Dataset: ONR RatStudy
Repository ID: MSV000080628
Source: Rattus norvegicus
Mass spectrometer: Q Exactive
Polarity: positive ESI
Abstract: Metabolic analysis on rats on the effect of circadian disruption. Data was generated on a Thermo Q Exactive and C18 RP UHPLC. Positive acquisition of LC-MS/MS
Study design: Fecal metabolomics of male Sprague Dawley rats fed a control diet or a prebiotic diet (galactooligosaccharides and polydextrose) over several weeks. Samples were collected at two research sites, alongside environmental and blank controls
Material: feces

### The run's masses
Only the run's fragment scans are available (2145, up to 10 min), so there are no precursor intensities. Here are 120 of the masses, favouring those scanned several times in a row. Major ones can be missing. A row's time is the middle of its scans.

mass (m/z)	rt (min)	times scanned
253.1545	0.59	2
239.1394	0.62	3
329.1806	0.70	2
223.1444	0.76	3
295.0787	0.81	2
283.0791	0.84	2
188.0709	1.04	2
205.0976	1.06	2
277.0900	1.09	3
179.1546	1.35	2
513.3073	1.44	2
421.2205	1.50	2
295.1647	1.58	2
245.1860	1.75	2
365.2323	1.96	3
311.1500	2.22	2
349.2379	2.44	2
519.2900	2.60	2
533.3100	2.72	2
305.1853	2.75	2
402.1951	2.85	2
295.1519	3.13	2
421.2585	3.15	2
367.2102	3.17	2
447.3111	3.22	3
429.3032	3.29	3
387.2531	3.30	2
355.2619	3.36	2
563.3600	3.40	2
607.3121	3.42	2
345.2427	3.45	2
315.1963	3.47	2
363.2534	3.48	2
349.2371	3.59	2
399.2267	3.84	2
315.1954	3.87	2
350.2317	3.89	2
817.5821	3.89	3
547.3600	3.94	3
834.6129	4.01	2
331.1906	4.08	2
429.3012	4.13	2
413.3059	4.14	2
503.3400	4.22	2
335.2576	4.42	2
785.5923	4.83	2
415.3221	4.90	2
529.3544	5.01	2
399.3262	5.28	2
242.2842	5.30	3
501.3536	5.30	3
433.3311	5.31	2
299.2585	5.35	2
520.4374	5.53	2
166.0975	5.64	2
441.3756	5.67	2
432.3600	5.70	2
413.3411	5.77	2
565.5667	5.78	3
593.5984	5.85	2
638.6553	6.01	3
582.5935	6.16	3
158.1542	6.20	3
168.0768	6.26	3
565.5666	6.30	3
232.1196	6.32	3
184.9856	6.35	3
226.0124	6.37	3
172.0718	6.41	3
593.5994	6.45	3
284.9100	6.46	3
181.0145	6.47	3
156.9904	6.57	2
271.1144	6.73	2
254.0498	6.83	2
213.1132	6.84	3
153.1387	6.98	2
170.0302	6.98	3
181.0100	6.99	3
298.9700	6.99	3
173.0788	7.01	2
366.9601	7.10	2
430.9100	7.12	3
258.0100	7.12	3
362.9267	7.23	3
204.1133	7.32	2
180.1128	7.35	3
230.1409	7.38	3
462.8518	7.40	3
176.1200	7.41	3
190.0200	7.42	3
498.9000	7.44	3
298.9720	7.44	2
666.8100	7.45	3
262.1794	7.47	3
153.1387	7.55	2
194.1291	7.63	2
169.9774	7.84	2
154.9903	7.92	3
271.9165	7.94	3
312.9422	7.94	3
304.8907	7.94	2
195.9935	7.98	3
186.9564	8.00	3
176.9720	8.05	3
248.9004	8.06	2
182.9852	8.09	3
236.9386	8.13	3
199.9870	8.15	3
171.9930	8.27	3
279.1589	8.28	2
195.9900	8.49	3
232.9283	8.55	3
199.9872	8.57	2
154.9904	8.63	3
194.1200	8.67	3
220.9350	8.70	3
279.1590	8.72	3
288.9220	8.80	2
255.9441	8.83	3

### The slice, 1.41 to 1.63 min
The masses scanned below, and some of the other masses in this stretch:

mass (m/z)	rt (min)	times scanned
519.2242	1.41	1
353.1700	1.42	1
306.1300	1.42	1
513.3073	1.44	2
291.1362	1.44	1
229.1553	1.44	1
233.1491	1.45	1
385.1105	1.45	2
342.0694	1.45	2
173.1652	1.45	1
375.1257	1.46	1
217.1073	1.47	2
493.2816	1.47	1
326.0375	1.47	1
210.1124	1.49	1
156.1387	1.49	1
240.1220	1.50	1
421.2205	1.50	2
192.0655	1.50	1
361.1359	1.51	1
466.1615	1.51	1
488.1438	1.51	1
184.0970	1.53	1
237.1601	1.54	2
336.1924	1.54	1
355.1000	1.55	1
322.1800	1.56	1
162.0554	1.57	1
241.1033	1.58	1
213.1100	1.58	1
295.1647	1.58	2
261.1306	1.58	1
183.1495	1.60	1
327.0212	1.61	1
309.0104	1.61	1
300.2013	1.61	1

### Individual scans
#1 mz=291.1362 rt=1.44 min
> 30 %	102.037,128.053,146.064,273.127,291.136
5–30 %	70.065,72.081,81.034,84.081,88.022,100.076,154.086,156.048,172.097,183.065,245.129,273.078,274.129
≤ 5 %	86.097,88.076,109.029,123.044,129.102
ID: Candidate ion formulas, none certain: C12H23N2O4S+, score 0.62. Top candidate: [M+H]+ of C12H22N2O4S. Assuming C12H23N2O4S+: fragment formulas: 273.127 C12H21N2O3S+, 183.065 C9H11O4+, 172.097 C8H14NO3+, 156.048 C7H10NOS+, 154.086 C8H12NO2+, 146.064 C6H12NOS+, 129.102 C6H13N2O+, 128.053 C6H10NS+, 123.044 C7H7O2+, 109.029 C6H5O2+, 102.037 C4H8NS+, 100.076 C5H10NO+, 88.076 C4H10NO+, 88.022 C3H6NS+, 86.097 C5H12N+, 84.081 C5H10N+, 81.034 C5H5O+, 72.081 C4H10N+, 70.065 C4H8N+. Losses from the precursor: H2O to 273.127.

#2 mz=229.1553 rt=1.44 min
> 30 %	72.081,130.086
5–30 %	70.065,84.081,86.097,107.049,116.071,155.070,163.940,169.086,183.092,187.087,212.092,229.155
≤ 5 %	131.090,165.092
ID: Likely formula C11H20N2O3 ([M+H]+, ion C11H21N2O3+). Class: Carboxylic acids and derivatives.
Annotated peaks: 70.065: C4H8N+ | 72.081: C4H10N+ | 84.081: C5H10N+ | 86.097: C5H12N+ | 107.049: C7H7O+ | 116.071: C5H10NO2+ | 130.086: C6H12NO2+ loss of C5H9NO | 155.070: C8H11O3+ loss of C3H10N2 | 165.092: C10H13O2+ | 169.086: C9H13O3+ loss of C2H8N2 | 229.155: C11H21N2O3+ precursor
Possible structures for C11H20N2O3 [M+H]+ (probability): CC(C)C(N)C(=O)N1CCCCC1C(=O)O: 8% | H-Ile-Pro-OH, CCC(C)C(N)C(=O)N1CCCC1C(=O)O: 3% | other: 89%

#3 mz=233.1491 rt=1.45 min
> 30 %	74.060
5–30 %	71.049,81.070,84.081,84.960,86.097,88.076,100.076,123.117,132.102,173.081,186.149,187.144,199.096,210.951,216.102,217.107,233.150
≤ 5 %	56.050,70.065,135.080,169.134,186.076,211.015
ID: Likely formula C10H20N2O4 ([M+H]+, ion C10H21N2O4+). Class: Carboxylic acids and derivatives.
Annotated peaks: 56.050: C3H6N+ | 70.065: C4H8N+ | 71.049: C4H7O+ | 74.060: C3H8NO+ | 81.070: C6H9+ | 84.081: C5H10N+ | 86.097: C5H12N+ | 88.076: C4H10NO+ | 100.076: C5H10NO+ | 123.117: C9H15+ | 132.102: C6H14NO2+ | 135.080: C9H11O+ | 169.134: C9H17N2O+ loss of CH2O2 + H2O | 173.081: C8H13O4+ loss of C2H8N2 | 187.144: C9H19N2O2+ loss of CH2O2 | 233.150: C10H21N2O4+ precursor
Possible structures for C10H20N2O4 [M+H]+ (probability): Threonylleucine, CC(C)CC(NC(=O)C(N)C(C)O)C(=O)O: 25% | Thr-Ile, CCC(C)C(NC(=O)C(N)C(C)O)C(=O)O: 8% | other: 67%

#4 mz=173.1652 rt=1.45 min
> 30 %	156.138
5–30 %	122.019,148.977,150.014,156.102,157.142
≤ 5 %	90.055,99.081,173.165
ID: Likely formula C9H20N2O ([M+H]+, ion C9H21N2O+).
Annotated peaks: 99.081: C6H11O+ loss of C3H10N2 | 156.138: C9H18NO+ loss of NH3 | 173.165: C9H21N2O+ precursor
Possible structures for C9H20N2O [M+H]+ (probability): N-(3-aminopropyl)hexanamide, CCCCCC(=O)NCCCN (in silico): 13% | N-(3-aminopropyl)-2,3-dimethylbutanamide, CC(C)C(C)C(=O)NCCCN: 5% | N-(3-aminopropyl)-3-methylpentanamide, CCC(C)CC(=O)NCCCN: 3% | other: 79%

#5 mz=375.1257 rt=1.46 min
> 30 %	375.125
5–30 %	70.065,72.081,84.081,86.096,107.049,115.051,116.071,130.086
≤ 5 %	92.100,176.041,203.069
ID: Low-mass fragments fit 116.071 C5H10NO2+, 86.096 C5H12N+, 84.081 C5H10N+, 72.081 C4H10N+, 70.065 C4H8N+. Possible markers: 86.096 (leucine or isoleucine immonium), 84.081 (lysine or pipecolate immonium), 70.065 (proline immonium).

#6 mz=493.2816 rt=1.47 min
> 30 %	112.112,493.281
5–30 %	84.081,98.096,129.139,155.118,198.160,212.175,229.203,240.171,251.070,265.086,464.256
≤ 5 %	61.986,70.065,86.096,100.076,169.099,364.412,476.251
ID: [M+H]+ of C28H36N4O4; a weak lead is O=C1C2c3cc(ccc3OC2c2ccc(O)cc2)C2CC(O)=NCCCN1CCCCNCCCN2 or something close to it. Class: 2-arylbenzofuran flavonoids.
Annotated peaks: 70.065: C4H8N+ | 84.081: C5H10N+ | 86.096: C5H12N+ | 98.096: C6H12N+ | 100.076: C5H10NO+ | 112.112: C7H14N+ | 129.139: C7H17N2+ | 155.118: C8H15N2O+ | 198.160: C10H20N3O+ | 212.175: C11H22N3O+ | 229.203: C11H25N4O+ | 240.171: C12H22N3O2+ | 251.070: C16H11O3+ | 265.086: C17H13O3+ | 464.256: C27H34N3O4+ loss of CH3N | 493.281: C28H37N4O4+ precursor
Possible structures for C28H36N4O4 [M+H]+ (probability): O=C1C2c3cc(ccc3OC2c2ccc(O)cc2)C2CC(O)=NCCCN1CCCCNCCCN2: 36% | O=C1CC2NCCCNCCCCN(CCCN1)C(=O)C1c3c(cccc32)OC1c1ccc(O)cc1: 12% | O=C1CC2NCCCNCCCCN(CCCN1)C(=O)C=Cc1ccc(O)c(c1)Oc1ccc2cc1: 9% | O=C1CC2NCCCCNCCCN(CCCN1)C(=O)C1c3cc2ccc3OC1c1ccc(O)cc1: 6% | other: 37%

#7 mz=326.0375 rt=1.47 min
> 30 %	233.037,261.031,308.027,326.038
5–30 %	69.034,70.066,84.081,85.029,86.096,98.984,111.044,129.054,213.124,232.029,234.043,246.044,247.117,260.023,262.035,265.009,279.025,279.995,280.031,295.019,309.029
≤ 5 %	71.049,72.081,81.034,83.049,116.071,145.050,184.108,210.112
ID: Likely Urothion, CSc1c(C(O)CO)sc2nc3nc(N)[nH]c(=O)c3nc12 (C11H11N5O3S2, [M+H]+). Class: Pteridines and derivatives.
Annotated peaks: 69.034: C4H5O+ | 70.066: C4H8N+ | 71.049: C4H7O+ | 81.034: C5H5O+ | 83.049: C5H7O+ | 85.029: C4H5O2+ | 111.044: C6H7O2+ | 129.054: C6H9O3+ | 145.050: C7H5N4+ | 232.029: C9H6N5OS+ loss of C2H6O2S | 234.043: C9H8N5OS+ loss of C2H4O2S | 246.044: C10H8N5OS+ loss of CH4O2S | 260.023: C10H6N5O2S+ | 261.031: C10H7N5O2S+• | 279.025: C10H9N5OS2+• | 279.995: C9H6N5O2S2+ loss of C2H6O | 280.031: C10H10N5OS2+ loss of CH2O2 | 295.019: C10H9N5O2S2+• | 308.027: C11H10N5O2S2+ loss of H2O | 326.038: C11H12N5O3S2+ precursor
Possible structures for C11H11N5O3S2 [M+H]+ (probability): Urothion, CSc1c(C(O)CO)sc2nc3nc(N)[nH]c(=O)c3nc12: 75% | other: 25%

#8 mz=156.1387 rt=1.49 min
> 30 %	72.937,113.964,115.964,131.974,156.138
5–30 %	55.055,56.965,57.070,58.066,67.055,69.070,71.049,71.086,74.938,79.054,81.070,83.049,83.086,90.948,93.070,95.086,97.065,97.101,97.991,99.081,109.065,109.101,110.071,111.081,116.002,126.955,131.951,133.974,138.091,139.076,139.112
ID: Comes out with scan 4, and together they fit one molecule, C9H20N2O, as [M+H]+ there and [M+H-NH3]+ here. So this ion is probably C9H18NO+.

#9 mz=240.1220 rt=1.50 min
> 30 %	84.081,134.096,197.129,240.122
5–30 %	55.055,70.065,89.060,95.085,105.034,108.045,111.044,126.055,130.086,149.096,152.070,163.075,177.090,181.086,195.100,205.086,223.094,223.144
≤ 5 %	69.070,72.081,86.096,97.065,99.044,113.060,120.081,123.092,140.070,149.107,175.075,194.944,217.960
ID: Likely formula C12H17NO4 ([M+H]+, ion C12H18NO4+). This scan alone may not settle the call.
Annotated peaks: 55.055: C4H7+ | 69.070: C5H9+ | 70.065: C4H8N+ | 72.081: C4H10N+ | 84.081: C5H10N+ | 86.096: C5H12N+ | 89.060: C4H9O2+ | 95.085: C7H11+ | 97.065: C6H9O+ | 99.044: C5H7O2+ | 105.034: C7H5O+ | 108.045: C6H6NO+ | 111.044: C6H7O2+ | 113.060: C6H9O2+ | 120.081: C8H10N+ | 126.055: C6H8NO2+ | 130.086: C6H12NO2+ | 134.096: C9H12N+ | 140.070: C7H10NO2+ | 149.096: C10H13O+ loss of C2H5NO3 | 152.070: C8H10NO2+ loss of C4H8O2 | 163.075: C10H11O2+ loss of C2H7NO2 | 175.075: C11H11O2+ | 177.090: C11H13O2+ loss of CH5NO2 | 181.086: C10H13O3+ loss of C2H5NO | 205.086: C12H13O3+ loss of H2O + NH3 | 240.122: C12H18NO4+ precursor

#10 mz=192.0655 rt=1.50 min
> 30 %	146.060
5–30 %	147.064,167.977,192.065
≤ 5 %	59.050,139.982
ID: Likely formula C10H9NO3 ([M+H]+, ion C10H10NO3+). This scan alone may not settle the call.
Annotated peaks: 146.060: C9H8NO+ loss of CH2O2 | 192.065: C10H10NO3+ precursor

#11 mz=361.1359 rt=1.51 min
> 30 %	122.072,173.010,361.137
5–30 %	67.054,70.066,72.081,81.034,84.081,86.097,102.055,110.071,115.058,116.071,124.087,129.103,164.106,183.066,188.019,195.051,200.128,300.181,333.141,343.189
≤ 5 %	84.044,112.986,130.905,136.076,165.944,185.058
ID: Losses from the precursor: CO to 333.141. Low-mass fragments fit 136.076 C8H10NO+, 116.071 C5H10NO2+, 110.071 C5H8N3+, 102.055 C4H8NO2+, 86.097 C5H12N+, 84.081 C5H10N+, 84.044 C4H6NO+, 72.081 C4H10N+, 70.066 C4H8N+, 67.054 C5H7+. Possible markers: 110.071 (histidine immonium), 86.097 (leucine or isoleucine immonium), 84.081 (lysine or pipecolate immonium).

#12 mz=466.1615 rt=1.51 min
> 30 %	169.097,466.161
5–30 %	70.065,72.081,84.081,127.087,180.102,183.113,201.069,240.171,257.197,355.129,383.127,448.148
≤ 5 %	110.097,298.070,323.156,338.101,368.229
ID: Candidate ion formulas, none certain: C24H24N3O7+, score 0.56. Top candidate: [M+H]+ of C24H23N3O7. Assuming C24H24N3O7+: fragments: 448.148 C24H22N3O6+, 355.129 C19H19N2O5+, 338.101 C19H16NO5+, 323.156 C23H19N2+, 298.070 C16H12NO5+, 201.069 C16H9+, 183.113 C9H15N2O2+, 180.102 C10H14NO2+, 169.097 C8H13N2O2+, 127.087 C6H11N2O+, 110.097 C7H12N+, 84.081 C5H10N+, 72.081 C4H10N+, 70.065 C4H8N+.

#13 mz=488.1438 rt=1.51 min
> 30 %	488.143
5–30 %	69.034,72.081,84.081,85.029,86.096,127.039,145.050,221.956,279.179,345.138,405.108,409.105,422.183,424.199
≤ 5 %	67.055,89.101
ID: Candidate ion formulas, none certain: C17H30NO13S+, score 0.38; C20H31N3O5PS2+, score 0.12. Low-mass fragments fit 127.039 C6H7O3+, 86.096 C5H12N+, 85.029 C4H5O2+, 84.081 C5H10N+, 72.081 C4H10N+, 69.034 C4H5O+, 67.055 C5H7+. Possible markers: 86.096 (leucine or isoleucine immonium), 84.081 (lysine or pipecolate immonium).

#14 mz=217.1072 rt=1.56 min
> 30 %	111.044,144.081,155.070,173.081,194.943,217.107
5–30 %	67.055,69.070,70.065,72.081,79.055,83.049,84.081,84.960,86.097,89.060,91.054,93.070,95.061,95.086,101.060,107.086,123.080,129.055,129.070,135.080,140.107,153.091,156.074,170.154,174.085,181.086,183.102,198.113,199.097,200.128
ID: Tentative composition C9H14N4NaO+.

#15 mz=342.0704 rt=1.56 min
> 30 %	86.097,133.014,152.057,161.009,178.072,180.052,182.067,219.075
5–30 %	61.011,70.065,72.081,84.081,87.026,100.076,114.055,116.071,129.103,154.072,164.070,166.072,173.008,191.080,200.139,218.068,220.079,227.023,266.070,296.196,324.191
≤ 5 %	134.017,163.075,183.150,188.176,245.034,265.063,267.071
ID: Low-mass fragments fit 129.103 C6H13N2O+, 116.071 C5H10NO2+, 114.055 C5H8NO2+, 86.097 C5H12N+, 84.081 C5H10N+, 72.081 C4H10N+, 70.065 C4H8N+. Possible markers: 86.097 (leucine or isoleucine immonium), 84.081 (lysine or pipecolate immonium), 70.065 (proline immonium).

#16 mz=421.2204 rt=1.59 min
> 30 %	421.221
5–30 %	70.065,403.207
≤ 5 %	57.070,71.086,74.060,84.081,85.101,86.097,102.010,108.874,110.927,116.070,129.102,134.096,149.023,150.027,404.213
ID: Candidate ion formulas, none certain: C18H33N2O9+, score 0.14. Low-mass fragments fit 134.096 C9H12N+, 116.070 C5H10NO2+, 86.097 C5H12N+, 85.101 C6H13+, 84.081 C5H10N+, 74.060 C3H8NO+, 71.086 C5H11+, 70.065 C4H8N+, 57.070 C4H9+. Possible markers: 86.097 (leucine or isoleucine immonium), 84.081 (lysine or pipecolate immonium), 70.065 (proline immonium).

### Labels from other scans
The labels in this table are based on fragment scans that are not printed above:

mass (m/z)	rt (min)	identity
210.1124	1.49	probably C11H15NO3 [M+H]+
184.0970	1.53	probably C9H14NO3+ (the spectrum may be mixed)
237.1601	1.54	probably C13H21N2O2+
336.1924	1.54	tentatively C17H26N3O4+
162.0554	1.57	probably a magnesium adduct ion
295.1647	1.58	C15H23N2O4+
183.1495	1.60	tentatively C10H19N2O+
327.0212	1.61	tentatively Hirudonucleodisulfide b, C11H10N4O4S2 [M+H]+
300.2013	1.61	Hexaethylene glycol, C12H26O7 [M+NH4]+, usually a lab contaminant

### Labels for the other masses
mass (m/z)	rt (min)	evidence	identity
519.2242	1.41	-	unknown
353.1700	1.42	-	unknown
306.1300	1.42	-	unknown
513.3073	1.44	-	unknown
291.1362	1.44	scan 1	unknown
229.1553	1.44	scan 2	probably C11H20N2O3 [M+H]+
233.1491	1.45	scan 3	probably C10H20N2O4 [M+H]+
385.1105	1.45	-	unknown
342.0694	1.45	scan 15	unknown
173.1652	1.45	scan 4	probably C9H20N2O [M+H]+
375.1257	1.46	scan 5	unknown
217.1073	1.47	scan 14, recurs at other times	tentatively C9H14N4NaO+ (perhaps background, or a peak's tail)
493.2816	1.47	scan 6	tentatively O=C1C2c3cc(ccc3OC2c2ccc(O)cc2)C2CC(O)=NCCCN1CCCCNCCCN2 or an isomer, C28H36N4O4 [M+H]+
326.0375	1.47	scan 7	likely Urothion, C11H11N5O3S2 [M+H]+
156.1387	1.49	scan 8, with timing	probably [M+H-NH3]+ of the molecule that gives 173.1652 (C9H20N2O)
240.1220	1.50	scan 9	probably C12H17NO4 [M+H]+
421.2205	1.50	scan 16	unknown
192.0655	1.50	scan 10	probably C10H9NO3 [M+H]+
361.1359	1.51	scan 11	unknown
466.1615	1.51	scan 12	unknown
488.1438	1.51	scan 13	unknown
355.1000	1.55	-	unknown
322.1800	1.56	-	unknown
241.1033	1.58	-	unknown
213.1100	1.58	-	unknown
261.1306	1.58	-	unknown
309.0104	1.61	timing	probably [M+H-H2O]+ of the molecule that gives 327.0212 (tentatively Hirudonucleodisulfide b)

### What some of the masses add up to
- At 1.45 min, 2 masses probably come from one molecule, C9H20N2O: 173.1652 [M+H]+ and 156.1387 [M+H-NH3]+.
- At 1.61 min, 2 masses probably come from one molecule, tentatively Hirudonucleodisulfide b (C11H10N4O4S2): 327.0212 [M+H]+ and 309.0104 [M+H-H2O]+.